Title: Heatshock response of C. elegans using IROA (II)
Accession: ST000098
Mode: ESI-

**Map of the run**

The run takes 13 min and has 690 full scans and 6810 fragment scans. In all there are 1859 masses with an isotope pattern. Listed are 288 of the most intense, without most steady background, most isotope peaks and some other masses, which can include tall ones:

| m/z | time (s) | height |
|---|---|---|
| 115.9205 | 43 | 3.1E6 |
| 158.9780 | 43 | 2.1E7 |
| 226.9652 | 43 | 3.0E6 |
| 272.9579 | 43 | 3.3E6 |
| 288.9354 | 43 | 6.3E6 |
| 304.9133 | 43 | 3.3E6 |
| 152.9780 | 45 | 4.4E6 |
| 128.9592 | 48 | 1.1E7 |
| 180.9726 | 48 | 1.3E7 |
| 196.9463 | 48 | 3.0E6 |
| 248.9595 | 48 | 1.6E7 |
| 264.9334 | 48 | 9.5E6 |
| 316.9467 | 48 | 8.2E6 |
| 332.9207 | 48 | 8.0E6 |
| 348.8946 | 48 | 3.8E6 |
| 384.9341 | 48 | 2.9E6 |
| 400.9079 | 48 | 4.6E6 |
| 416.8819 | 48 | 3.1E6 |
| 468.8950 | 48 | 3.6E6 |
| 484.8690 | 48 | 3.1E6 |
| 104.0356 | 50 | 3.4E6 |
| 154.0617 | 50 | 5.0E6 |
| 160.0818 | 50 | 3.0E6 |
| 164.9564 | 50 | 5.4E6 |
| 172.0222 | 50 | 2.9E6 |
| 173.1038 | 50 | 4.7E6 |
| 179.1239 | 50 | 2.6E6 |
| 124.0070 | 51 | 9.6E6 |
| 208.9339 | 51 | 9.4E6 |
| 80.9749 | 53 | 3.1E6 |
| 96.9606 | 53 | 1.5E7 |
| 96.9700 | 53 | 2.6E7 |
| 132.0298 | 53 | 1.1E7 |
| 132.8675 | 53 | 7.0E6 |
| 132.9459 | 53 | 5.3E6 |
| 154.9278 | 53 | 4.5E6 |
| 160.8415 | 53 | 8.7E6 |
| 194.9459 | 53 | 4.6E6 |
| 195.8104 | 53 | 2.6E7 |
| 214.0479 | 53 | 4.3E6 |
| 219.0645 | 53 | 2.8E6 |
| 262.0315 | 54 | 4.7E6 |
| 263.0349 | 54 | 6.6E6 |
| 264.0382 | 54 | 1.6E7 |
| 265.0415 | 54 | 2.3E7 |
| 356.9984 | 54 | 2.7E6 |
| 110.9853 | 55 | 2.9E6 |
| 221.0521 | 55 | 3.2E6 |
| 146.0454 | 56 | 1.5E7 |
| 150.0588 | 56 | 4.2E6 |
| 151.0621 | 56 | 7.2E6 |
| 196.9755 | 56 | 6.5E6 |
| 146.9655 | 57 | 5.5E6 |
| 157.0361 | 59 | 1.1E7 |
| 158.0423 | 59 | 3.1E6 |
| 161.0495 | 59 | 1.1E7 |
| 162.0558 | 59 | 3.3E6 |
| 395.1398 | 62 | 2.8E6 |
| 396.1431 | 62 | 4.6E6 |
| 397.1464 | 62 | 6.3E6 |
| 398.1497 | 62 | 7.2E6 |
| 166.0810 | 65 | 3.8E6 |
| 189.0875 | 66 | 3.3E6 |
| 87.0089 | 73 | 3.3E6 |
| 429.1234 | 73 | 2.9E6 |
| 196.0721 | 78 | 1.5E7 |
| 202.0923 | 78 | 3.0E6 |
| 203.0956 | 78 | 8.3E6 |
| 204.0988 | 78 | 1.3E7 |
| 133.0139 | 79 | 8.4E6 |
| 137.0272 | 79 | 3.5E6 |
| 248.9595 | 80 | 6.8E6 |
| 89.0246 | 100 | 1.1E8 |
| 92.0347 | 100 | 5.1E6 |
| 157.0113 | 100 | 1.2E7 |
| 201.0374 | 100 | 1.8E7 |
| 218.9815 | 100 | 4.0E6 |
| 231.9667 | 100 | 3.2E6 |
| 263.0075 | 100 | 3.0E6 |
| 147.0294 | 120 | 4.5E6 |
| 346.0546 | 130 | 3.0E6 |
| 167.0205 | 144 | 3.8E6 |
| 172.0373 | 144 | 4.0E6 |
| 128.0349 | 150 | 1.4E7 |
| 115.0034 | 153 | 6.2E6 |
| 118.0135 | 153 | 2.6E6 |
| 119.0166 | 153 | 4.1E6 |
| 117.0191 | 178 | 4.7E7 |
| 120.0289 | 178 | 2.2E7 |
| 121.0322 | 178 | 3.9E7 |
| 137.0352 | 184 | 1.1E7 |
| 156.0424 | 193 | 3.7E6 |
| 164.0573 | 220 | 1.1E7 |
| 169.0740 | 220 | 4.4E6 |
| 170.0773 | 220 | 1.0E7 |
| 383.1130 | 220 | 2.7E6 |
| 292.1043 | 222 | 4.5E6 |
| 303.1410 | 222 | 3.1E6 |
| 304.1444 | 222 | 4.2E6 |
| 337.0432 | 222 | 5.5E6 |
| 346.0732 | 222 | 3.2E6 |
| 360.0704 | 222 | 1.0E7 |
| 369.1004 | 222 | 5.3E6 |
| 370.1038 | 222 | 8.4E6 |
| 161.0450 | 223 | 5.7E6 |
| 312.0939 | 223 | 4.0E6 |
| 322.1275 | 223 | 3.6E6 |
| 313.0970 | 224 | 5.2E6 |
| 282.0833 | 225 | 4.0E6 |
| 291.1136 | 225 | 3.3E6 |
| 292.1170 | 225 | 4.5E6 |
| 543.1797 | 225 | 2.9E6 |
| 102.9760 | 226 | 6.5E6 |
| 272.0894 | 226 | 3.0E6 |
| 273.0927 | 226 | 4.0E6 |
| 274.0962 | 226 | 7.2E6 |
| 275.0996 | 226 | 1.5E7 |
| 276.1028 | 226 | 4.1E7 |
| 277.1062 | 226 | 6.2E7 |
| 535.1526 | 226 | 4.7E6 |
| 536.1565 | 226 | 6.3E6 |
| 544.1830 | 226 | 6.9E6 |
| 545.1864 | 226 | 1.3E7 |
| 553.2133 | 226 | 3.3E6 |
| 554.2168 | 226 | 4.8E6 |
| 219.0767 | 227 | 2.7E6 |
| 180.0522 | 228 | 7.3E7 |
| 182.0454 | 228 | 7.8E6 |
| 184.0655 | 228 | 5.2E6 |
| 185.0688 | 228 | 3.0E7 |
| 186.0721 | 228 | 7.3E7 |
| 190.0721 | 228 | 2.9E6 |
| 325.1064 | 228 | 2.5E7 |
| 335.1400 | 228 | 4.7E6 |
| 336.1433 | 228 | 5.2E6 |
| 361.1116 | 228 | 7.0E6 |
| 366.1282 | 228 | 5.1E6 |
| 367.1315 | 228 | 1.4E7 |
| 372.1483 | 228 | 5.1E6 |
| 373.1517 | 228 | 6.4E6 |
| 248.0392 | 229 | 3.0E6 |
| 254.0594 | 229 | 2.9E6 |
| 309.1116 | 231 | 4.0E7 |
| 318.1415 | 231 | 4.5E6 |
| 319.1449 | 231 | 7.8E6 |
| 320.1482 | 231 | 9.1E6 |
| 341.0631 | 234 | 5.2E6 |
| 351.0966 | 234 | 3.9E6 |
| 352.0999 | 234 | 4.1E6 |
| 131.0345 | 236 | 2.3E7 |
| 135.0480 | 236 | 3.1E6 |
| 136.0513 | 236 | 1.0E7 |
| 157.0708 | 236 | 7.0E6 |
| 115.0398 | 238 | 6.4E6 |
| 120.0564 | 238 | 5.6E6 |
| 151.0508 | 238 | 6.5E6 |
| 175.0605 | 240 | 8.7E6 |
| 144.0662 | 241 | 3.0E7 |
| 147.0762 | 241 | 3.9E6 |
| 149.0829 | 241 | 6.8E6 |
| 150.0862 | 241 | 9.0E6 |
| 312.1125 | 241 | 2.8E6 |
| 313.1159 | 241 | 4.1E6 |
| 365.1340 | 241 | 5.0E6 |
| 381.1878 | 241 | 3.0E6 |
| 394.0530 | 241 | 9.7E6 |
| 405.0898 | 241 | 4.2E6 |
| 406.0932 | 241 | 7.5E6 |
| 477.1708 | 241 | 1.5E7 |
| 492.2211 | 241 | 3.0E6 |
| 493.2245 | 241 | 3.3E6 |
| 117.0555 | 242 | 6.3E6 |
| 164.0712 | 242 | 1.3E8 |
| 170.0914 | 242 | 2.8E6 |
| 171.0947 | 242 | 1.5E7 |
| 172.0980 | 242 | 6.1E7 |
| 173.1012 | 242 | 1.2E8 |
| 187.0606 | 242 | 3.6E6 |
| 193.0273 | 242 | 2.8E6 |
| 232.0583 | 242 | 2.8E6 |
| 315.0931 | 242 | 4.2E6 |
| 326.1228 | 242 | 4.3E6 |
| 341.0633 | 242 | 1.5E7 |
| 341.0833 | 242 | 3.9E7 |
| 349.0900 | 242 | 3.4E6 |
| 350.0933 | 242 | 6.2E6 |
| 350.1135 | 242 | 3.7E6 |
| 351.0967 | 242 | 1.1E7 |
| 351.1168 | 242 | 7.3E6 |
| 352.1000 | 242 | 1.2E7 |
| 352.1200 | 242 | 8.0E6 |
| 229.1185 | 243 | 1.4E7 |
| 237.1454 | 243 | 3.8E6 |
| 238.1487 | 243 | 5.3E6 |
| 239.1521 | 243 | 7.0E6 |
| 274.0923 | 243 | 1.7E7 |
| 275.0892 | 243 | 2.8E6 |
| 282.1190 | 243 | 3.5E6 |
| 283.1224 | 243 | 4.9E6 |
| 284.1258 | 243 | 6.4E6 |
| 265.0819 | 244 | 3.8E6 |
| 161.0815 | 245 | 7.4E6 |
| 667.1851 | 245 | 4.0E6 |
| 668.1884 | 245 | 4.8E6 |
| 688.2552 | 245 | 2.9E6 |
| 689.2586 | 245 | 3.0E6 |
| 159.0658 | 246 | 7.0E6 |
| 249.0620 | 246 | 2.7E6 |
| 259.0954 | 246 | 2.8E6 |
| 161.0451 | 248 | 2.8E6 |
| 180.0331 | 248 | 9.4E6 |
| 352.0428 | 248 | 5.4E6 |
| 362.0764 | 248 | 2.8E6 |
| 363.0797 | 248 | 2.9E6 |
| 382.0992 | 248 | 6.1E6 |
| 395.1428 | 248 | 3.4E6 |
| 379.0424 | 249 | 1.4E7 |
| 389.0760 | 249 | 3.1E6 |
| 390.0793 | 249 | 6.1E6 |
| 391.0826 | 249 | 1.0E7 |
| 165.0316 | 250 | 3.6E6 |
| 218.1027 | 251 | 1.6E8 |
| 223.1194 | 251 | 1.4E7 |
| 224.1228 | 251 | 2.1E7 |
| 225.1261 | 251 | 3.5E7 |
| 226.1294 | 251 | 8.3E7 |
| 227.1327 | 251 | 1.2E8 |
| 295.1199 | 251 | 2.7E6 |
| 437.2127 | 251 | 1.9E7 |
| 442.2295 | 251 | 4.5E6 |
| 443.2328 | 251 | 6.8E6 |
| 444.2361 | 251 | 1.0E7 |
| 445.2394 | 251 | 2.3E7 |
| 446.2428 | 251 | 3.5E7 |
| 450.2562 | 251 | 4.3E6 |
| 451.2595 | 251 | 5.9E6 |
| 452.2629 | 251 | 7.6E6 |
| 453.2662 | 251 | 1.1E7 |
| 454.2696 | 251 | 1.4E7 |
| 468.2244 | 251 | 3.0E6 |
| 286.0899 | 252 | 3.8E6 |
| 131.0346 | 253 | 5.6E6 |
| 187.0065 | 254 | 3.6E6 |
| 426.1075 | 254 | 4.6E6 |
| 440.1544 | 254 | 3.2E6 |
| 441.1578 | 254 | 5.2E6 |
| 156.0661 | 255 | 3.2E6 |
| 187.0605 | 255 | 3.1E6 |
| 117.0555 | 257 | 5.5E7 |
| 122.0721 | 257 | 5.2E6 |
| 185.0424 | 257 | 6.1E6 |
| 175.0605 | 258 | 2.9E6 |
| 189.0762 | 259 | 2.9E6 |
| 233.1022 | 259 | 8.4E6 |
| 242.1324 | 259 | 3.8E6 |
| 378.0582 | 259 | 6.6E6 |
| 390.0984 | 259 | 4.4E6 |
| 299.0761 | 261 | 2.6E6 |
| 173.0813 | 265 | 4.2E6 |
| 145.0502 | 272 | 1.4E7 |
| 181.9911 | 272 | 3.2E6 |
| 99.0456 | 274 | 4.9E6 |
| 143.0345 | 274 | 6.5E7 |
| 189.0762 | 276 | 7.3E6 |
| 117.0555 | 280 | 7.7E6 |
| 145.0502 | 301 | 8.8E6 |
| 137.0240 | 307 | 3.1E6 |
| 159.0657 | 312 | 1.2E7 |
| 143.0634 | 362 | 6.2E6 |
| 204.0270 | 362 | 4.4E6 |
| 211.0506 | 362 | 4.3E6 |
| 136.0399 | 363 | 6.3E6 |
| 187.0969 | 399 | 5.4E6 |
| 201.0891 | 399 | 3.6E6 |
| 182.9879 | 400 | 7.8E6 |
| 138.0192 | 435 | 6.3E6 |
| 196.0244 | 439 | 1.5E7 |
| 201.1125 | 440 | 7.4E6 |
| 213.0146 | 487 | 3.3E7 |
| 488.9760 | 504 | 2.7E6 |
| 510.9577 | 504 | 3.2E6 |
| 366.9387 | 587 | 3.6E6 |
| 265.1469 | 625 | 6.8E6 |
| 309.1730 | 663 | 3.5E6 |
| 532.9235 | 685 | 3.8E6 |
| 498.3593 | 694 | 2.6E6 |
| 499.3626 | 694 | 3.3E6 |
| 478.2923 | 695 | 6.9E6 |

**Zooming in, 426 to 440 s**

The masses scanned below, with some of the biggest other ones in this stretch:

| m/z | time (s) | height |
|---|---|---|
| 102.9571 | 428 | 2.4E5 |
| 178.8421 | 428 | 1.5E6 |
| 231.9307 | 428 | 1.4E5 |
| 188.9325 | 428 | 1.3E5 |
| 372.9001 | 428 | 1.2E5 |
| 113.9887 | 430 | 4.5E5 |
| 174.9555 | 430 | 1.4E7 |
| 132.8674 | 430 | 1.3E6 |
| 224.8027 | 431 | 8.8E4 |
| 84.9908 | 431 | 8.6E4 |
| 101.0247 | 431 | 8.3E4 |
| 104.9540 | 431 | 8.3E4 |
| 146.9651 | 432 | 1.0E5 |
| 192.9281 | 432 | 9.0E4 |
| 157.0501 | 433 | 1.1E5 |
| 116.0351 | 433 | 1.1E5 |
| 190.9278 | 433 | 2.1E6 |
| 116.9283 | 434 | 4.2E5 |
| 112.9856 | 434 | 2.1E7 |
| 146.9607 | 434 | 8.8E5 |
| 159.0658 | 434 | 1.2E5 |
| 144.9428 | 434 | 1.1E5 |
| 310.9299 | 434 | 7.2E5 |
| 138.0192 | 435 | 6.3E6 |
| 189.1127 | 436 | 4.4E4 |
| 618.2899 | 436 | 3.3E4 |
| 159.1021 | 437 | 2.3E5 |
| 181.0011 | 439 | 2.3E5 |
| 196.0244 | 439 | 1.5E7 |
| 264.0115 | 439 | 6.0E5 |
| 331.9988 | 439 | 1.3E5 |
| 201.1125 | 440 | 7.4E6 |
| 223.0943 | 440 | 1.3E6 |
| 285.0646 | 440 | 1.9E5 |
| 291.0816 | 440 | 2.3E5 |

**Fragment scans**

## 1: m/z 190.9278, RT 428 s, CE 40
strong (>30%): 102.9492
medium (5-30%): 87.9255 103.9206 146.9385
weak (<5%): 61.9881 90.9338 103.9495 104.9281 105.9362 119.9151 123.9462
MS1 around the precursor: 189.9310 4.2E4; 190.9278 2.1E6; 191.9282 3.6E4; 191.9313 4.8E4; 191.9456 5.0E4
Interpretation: Likely inorganic or metal-containing ion.

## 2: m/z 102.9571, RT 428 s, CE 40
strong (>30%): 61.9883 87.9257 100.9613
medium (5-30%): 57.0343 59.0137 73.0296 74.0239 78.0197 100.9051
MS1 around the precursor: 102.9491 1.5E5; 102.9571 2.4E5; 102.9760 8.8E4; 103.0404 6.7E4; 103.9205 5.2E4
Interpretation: No confident formula. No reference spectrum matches. The spectrum may be mixed.

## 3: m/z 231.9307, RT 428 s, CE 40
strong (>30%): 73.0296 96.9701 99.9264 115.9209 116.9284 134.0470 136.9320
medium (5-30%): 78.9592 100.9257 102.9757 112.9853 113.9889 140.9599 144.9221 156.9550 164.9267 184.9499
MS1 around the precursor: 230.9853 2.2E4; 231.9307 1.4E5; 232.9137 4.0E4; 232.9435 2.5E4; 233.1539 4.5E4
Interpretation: Likely inorganic or metal-containing ion.

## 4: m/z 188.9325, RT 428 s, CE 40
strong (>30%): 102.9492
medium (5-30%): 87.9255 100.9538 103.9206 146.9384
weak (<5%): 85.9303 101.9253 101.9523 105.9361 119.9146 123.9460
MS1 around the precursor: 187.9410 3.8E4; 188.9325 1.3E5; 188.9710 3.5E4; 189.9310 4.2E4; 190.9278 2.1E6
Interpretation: Likely inorganic or metal-containing ion.

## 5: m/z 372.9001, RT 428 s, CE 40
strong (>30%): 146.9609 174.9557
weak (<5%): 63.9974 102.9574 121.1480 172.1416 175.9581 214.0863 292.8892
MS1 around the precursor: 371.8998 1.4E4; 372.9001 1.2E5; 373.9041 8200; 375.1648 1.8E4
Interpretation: Likely inorganic or metal-containing ion.

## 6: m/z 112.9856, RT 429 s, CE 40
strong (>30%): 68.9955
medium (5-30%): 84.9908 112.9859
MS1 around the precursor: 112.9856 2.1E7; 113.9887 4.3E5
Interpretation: [M-H]- of C2HF3O2, probably Trifluoroacetic acid, O=C(O)C(F)(F)F. This scan alone may not settle the call.
Peaks:
112.9859 C2F3O2- precursor
84.9908 CF3O- loss of CO
68.9955 CF3- loss of CO2
Ranked candidates for C2HF3O2 [M-H]-:
0.75 Trifluoroacetic acid, O=C(O)C(F)(F)F
0.25 other

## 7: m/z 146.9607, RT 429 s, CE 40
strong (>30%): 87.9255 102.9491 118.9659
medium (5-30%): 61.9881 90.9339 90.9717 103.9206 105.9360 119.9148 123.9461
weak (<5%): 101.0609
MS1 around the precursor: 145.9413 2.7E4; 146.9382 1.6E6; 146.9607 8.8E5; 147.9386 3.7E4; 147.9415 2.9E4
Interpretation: Likely inorganic or metal-containing ion. The spectrum may be mixed.

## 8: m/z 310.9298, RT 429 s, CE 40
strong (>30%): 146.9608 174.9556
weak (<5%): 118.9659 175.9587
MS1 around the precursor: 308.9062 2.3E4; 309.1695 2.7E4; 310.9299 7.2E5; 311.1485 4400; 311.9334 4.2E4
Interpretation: Likely inorganic or metal-containing ion.

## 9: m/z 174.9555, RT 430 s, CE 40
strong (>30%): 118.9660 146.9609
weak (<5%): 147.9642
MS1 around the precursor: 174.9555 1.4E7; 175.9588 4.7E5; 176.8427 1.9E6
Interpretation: Likely calcium adduct ion: CaC3H3O6-.

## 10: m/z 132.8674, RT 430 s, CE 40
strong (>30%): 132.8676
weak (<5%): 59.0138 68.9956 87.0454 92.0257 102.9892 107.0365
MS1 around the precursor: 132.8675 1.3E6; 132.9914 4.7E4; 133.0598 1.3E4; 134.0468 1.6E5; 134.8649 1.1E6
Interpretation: No confident formula. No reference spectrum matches.

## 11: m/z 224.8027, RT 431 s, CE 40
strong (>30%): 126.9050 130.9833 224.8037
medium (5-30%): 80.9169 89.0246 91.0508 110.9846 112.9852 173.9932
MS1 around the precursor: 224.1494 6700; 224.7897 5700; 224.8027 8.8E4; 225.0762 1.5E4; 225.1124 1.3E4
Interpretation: Likely inorganic or metal-containing ion.

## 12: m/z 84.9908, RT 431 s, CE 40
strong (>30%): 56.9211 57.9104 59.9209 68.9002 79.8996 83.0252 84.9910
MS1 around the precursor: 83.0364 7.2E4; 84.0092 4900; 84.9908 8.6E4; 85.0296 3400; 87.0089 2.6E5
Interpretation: Likely inorganic or metal-containing ion.

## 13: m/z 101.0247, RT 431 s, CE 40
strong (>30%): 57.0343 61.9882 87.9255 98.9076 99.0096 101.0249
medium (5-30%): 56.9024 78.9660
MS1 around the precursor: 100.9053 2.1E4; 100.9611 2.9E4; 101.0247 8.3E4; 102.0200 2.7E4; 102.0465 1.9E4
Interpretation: Precursor loses CO2 to 57.0343. No confident formula. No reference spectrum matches.

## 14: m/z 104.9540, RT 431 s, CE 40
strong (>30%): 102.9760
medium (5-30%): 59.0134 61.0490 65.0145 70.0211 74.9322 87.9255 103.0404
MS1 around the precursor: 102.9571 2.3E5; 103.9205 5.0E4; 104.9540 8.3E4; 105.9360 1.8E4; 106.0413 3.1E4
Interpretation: No confident formula. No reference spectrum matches.

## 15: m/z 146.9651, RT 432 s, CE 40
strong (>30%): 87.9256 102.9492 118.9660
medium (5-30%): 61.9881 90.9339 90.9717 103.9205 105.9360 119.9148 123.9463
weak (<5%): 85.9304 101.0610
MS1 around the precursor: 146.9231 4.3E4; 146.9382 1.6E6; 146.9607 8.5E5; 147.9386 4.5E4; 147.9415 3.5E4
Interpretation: Likely inorganic or metal-containing ion. The spectrum may be mixed.

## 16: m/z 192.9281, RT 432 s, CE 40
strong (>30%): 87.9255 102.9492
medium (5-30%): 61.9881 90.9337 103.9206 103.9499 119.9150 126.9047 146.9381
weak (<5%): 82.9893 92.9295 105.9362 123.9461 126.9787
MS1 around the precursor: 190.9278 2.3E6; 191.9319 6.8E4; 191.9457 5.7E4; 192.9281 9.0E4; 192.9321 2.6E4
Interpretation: Likely inorganic or metal-containing ion. The spectrum may be mixed.

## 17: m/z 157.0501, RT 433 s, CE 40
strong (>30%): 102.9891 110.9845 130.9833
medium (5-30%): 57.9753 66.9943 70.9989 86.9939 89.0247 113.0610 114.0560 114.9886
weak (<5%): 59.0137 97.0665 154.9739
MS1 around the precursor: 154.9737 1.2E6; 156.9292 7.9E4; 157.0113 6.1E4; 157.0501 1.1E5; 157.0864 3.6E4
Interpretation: Tentative composition C7H9O4-. Much of the strong signal is not assigned to this ion. The spectrum may be mixed.

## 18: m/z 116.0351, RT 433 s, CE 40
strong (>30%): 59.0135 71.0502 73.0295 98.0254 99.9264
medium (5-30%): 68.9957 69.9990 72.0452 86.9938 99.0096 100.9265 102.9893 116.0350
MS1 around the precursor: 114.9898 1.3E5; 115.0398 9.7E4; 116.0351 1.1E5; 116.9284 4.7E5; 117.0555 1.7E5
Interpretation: Ion C4H6NO3-, likely [M-H]- of C4H7NO3; structure open.

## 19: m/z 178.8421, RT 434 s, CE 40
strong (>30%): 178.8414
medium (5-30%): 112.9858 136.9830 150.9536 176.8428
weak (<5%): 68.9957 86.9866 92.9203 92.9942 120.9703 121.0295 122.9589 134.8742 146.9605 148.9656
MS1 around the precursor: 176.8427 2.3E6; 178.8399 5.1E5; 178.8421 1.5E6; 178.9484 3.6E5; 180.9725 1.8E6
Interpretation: Likely inorganic or metal-containing ion.

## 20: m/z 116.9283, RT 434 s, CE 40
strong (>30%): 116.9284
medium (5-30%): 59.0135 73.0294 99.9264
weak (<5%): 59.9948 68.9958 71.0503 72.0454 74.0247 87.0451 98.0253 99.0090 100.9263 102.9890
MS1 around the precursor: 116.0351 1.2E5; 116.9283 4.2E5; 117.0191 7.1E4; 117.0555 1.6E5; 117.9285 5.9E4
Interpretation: No confident formula. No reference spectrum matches.

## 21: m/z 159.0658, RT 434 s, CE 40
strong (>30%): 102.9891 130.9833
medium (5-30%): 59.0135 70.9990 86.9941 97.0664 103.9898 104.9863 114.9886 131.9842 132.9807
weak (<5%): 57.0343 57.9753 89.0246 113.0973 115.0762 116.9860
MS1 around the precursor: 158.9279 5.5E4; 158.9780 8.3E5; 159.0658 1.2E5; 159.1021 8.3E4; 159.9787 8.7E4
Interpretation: Tentative composition C7H11O4-. This spectrum alone may not be enough to confirm it. Much of the strong signal is not assigned to this ion. The spectrum may be mixed.

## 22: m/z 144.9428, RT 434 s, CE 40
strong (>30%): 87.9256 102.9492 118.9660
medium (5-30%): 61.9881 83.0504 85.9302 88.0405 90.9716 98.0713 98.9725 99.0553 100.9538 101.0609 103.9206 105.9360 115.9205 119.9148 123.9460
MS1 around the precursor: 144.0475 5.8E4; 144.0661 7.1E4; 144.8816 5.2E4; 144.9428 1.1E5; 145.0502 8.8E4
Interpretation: Likely inorganic or metal-containing ion. The spectrum may be mixed.

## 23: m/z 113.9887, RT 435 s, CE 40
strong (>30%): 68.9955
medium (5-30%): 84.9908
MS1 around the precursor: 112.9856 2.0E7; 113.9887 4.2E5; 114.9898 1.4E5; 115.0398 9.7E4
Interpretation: [M-H]- of C2HF3O2, probably Trifluoroacetic acid, O=C(O)C(F)(F)F. The selected precursor is its M+1 isotope peak.

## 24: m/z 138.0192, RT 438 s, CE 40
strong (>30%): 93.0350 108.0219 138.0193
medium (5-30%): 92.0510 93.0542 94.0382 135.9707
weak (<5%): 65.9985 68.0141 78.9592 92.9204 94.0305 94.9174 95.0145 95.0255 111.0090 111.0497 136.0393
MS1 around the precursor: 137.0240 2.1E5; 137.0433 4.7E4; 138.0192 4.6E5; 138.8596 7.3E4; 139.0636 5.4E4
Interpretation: Tentatively 2-nitrophenol, O=[N+]([O-])c1ccccc1O (C6H5NO3, [M-H]-).

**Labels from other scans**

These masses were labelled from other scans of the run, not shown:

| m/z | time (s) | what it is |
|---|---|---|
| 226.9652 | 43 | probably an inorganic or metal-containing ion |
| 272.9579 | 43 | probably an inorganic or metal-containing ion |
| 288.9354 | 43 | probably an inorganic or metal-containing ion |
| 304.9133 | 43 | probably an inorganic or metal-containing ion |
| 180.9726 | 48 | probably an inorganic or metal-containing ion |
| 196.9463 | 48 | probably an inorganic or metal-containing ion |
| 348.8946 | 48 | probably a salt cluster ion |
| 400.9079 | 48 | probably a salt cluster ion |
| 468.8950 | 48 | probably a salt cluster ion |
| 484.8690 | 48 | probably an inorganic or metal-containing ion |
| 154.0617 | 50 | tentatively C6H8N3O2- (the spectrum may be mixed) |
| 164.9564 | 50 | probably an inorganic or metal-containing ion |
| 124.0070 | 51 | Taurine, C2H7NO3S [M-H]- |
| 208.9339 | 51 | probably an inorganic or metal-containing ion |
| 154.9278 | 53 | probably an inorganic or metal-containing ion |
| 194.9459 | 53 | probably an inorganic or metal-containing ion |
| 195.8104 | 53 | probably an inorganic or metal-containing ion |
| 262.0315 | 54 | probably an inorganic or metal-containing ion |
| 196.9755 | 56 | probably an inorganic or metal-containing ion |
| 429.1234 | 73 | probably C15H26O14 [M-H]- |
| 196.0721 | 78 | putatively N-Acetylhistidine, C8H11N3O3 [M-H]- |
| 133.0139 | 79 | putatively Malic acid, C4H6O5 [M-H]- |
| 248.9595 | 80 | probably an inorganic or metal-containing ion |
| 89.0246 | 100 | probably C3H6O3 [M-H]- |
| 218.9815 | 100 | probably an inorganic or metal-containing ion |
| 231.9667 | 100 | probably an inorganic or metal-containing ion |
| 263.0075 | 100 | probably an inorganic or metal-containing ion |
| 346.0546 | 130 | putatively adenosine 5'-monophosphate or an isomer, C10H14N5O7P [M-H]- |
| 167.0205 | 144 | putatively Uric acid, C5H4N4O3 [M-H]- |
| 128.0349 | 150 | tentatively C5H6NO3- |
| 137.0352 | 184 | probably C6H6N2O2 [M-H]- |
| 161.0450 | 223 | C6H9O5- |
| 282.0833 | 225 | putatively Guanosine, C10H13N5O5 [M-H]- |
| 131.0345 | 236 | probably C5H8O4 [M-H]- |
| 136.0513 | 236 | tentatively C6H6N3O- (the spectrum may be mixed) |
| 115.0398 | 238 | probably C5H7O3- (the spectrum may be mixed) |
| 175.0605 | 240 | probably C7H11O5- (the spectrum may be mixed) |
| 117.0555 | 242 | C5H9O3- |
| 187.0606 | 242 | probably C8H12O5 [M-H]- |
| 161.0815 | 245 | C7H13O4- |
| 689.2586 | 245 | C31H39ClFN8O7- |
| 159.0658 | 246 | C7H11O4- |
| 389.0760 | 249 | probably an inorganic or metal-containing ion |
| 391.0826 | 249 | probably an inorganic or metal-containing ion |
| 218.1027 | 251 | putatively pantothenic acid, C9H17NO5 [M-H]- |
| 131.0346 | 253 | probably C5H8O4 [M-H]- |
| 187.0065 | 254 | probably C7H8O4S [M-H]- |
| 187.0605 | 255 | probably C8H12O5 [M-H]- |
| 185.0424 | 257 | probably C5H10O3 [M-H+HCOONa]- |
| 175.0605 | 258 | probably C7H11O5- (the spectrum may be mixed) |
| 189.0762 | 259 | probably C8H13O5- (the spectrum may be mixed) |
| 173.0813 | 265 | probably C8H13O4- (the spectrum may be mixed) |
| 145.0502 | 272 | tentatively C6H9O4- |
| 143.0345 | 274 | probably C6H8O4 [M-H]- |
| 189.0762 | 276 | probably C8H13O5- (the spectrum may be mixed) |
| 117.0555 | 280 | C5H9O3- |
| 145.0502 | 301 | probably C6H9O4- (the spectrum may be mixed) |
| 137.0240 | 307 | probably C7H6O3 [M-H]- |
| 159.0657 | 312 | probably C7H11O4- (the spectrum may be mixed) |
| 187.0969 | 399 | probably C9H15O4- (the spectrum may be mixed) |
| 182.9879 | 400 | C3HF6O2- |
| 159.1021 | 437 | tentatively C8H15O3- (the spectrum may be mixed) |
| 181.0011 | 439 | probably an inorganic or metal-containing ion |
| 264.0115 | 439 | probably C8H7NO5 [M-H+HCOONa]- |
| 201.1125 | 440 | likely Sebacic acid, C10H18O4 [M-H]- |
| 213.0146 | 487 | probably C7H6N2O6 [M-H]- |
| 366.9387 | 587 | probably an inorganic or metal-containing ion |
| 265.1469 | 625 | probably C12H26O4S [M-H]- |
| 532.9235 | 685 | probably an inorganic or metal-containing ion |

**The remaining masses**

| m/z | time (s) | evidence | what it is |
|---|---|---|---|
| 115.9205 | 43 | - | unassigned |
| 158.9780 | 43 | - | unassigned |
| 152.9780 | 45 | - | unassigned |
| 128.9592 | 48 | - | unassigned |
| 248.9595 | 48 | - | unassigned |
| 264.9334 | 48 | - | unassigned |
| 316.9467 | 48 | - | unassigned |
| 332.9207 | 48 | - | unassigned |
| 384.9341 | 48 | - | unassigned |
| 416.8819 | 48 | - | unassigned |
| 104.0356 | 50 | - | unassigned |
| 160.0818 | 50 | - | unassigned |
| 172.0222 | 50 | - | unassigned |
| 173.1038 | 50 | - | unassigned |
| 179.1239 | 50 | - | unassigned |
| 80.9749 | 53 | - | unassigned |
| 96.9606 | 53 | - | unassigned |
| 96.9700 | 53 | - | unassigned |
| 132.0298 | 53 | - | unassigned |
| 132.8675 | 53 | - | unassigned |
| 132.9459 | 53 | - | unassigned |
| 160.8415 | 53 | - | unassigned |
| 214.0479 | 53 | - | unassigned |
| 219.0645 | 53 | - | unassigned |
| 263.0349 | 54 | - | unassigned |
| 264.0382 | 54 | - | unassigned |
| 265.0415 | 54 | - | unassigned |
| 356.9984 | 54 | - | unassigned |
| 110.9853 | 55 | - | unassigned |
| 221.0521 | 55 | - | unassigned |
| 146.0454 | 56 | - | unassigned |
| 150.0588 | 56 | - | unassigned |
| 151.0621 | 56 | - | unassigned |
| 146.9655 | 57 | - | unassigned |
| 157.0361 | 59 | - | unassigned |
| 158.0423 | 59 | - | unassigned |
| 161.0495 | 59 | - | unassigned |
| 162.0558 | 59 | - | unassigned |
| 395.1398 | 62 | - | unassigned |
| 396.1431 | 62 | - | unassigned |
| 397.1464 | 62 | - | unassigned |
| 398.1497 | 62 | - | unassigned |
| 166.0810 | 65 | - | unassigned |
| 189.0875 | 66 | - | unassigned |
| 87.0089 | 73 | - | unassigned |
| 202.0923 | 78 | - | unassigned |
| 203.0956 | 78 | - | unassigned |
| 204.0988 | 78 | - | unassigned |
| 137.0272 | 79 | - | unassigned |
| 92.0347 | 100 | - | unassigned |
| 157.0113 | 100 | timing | probably [M-H+HCOONa]- of the molecule that gives 89.0246 (C3H6O3) |
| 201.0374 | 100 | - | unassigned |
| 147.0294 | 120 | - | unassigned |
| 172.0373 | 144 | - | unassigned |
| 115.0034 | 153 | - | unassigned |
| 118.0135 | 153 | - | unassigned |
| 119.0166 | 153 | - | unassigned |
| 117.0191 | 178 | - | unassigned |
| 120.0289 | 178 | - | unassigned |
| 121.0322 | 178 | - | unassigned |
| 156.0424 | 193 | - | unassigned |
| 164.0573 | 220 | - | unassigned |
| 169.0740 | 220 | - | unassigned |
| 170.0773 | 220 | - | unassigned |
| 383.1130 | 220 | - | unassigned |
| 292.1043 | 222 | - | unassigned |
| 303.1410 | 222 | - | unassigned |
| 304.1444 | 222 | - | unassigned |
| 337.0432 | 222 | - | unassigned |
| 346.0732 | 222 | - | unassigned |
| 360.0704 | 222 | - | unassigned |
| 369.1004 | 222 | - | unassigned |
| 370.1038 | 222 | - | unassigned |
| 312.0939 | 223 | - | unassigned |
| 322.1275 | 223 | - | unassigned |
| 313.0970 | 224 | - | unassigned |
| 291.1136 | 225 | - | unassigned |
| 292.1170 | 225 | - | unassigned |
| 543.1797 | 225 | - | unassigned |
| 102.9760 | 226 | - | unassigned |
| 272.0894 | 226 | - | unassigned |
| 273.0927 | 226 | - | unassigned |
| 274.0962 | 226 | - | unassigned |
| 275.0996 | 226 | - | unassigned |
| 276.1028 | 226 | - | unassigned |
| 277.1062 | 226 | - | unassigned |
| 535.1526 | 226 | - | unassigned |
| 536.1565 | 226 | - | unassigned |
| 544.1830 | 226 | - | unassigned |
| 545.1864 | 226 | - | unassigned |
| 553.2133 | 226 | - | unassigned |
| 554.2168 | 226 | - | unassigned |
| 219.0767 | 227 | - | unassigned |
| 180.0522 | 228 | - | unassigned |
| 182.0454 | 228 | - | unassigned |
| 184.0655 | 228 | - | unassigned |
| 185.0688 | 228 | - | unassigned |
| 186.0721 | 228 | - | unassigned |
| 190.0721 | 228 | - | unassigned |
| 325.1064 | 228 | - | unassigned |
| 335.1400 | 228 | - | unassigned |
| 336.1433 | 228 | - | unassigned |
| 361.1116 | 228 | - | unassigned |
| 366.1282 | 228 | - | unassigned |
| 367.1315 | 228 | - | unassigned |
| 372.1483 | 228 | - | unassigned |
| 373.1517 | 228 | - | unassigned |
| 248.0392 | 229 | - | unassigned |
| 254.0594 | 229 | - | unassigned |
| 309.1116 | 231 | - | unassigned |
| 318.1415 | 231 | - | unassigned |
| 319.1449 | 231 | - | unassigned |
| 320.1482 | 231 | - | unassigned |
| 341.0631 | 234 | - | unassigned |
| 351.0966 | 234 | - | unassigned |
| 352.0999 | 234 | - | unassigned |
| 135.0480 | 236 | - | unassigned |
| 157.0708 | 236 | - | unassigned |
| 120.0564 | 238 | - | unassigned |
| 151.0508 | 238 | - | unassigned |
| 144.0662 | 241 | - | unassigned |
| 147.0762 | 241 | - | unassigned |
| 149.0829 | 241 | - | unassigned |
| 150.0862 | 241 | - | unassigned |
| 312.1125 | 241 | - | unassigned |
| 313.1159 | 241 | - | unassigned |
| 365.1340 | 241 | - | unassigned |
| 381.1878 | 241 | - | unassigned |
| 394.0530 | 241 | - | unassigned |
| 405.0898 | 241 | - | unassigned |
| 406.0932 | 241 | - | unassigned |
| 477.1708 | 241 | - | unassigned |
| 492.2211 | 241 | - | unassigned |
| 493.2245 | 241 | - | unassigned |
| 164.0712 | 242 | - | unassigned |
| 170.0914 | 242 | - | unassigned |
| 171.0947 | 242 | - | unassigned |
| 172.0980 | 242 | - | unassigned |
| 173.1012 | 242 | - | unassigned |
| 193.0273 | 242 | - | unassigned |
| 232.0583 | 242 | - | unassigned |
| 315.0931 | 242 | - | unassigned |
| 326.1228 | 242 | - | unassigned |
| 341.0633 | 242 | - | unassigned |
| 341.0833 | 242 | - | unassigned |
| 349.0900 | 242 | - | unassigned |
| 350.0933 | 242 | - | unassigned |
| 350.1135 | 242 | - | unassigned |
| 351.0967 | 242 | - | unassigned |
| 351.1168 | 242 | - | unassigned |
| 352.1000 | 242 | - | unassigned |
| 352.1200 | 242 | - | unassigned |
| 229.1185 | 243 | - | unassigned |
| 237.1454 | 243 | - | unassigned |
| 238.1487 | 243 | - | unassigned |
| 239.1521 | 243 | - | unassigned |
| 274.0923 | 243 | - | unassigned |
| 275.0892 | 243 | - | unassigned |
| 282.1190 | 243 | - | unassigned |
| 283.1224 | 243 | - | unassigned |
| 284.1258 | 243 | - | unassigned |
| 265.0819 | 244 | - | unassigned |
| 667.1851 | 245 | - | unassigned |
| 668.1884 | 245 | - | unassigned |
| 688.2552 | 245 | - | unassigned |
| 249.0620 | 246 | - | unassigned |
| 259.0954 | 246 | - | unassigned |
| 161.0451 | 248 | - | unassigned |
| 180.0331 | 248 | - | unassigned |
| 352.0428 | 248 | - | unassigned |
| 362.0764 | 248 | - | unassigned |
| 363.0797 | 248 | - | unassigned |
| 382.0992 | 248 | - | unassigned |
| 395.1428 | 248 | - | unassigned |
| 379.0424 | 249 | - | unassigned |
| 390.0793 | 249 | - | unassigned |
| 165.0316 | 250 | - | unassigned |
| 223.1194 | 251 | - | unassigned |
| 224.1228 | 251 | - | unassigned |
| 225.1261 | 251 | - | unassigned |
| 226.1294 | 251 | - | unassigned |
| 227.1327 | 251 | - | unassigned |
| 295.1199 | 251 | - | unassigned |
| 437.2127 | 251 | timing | probably [2M-H]- of the molecule that gives 218.1027 (putatively pantothenic acid) |
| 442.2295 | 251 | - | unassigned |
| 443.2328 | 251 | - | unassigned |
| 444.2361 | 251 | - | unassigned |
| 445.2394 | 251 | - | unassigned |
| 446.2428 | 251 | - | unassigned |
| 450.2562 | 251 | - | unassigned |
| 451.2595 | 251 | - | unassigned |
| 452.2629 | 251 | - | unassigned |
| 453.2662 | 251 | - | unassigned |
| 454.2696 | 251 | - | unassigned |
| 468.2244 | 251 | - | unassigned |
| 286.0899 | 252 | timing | probably [M-H+HCOONa]- of the molecule that gives 218.1027 (putatively pantothenic acid) |
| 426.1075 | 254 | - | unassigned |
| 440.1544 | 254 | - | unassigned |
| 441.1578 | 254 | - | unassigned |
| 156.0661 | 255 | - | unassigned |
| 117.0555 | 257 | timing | probably [M-H]- of the molecule that gives 185.0424 (C5H10O3) |
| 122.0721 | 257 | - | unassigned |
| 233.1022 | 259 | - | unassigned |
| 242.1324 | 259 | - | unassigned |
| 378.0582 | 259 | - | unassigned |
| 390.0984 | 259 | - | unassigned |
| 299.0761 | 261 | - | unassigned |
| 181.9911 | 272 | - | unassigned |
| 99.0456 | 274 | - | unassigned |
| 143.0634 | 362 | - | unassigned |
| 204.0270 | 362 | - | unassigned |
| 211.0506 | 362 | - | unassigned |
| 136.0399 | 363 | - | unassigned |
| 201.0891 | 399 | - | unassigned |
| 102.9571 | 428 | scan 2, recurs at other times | unassigned (perhaps background, or a peak's tail) |
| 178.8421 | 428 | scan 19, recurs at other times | probably an inorganic or metal-containing ion (perhaps background, or a peak's tail) |
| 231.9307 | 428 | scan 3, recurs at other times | probably an inorganic or metal-containing ion (perhaps background, or a peak's tail) |
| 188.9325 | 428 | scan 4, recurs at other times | probably an inorganic or metal-containing ion (perhaps background, or a peak's tail) |
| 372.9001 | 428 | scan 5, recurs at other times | probably an inorganic or metal-containing ion (perhaps background, or a peak's tail) |
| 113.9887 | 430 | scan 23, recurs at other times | perhaps an isotope peak of C2F3O2- (perhaps background, or a peak's tail) |
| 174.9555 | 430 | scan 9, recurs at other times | probably a calcium adduct ion (perhaps background, or a peak's tail) |
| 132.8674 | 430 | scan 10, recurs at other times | unassigned (perhaps background, or a peak's tail) |
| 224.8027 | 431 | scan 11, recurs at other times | probably an inorganic or metal-containing ion (perhaps background, or a peak's tail) |
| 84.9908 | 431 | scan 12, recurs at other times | probably an inorganic or metal-containing ion (perhaps background, or a peak's tail) |
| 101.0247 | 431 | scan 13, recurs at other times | unassigned (perhaps background, or a peak's tail) |
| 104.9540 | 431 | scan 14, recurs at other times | unassigned (perhaps background, or a peak's tail) |
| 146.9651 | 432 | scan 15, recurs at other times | probably an inorganic or metal-containing ion (perhaps background, or a peak's tail) |
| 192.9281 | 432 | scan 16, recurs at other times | probably an inorganic or metal-containing ion (perhaps background, or a peak's tail) |
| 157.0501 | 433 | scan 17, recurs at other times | tentatively C7H9O4- (the spectrum may be mixed) (perhaps background, or a peak's tail) |
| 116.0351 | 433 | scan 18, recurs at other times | probably C4H7NO3 [M-H]- (perhaps background, or a peak's tail) |
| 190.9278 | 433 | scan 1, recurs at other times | probably an inorganic or metal-containing ion (perhaps background, or a peak's tail) |
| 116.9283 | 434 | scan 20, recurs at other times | unassigned (perhaps background, or a peak's tail) |
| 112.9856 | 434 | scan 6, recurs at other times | likely Trifluoroacetic acid, C2HF3O2 [M-H]-, usually a lab contaminant (perhaps background, or a peak's tail) |
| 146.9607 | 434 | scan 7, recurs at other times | probably an inorganic or metal-containing ion (perhaps background, or a peak's tail) |
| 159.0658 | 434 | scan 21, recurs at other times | tentatively C7H11O4- (the spectrum may be mixed) (perhaps background, or a peak's tail) |
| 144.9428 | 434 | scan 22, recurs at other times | probably an inorganic or metal-containing ion (perhaps background, or a peak's tail) |
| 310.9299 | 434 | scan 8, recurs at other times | probably an inorganic or metal-containing ion (perhaps background, or a peak's tail) |
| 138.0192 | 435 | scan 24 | tentatively 2-nitrophenol, C6H5NO3 [M-H]- |
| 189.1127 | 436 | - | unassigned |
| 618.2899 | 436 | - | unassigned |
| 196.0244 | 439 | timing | probably [M-H]- of the molecule that gives 264.0115 (C8H7NO5) |
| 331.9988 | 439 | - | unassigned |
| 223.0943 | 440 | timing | probably [M+Na-2H]- of the molecule that gives 201.1125 (likely Sebacic acid) |
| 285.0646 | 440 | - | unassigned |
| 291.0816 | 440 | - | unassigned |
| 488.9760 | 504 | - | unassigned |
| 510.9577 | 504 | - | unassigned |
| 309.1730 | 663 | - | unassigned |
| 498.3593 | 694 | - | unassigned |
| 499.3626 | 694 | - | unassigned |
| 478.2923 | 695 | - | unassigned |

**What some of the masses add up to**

- At 100 s, 2 masses probably come from one molecule, C3H6O3: 89.0246 [M-H]- and 157.0113 [M-H+HCOONa]-.
- At 251 s, 3 masses probably come from one molecule, putatively pantothenic acid (C9H17NO5): 218.1027 [M-H]-, 286.0899 [M-H+HCOONa]- and 437.2127 [2M-H]-.
- At 257 s, 2 masses probably come from one molecule, C5H10O3: 185.0424 [M-H+HCOONa]- and 117.0555 [M-H]-.
- At 439 s, 2 masses probably come from one molecule, C8H7NO5: 264.0115 [M-H+HCOONa]- and 196.0244 [M-H]-.
- At 440 s, 2 masses probably come from one molecule, likely Sebacic acid (C10H18O4): 201.1125 [M-H]- and 223.0943 [M+Na-2H]-.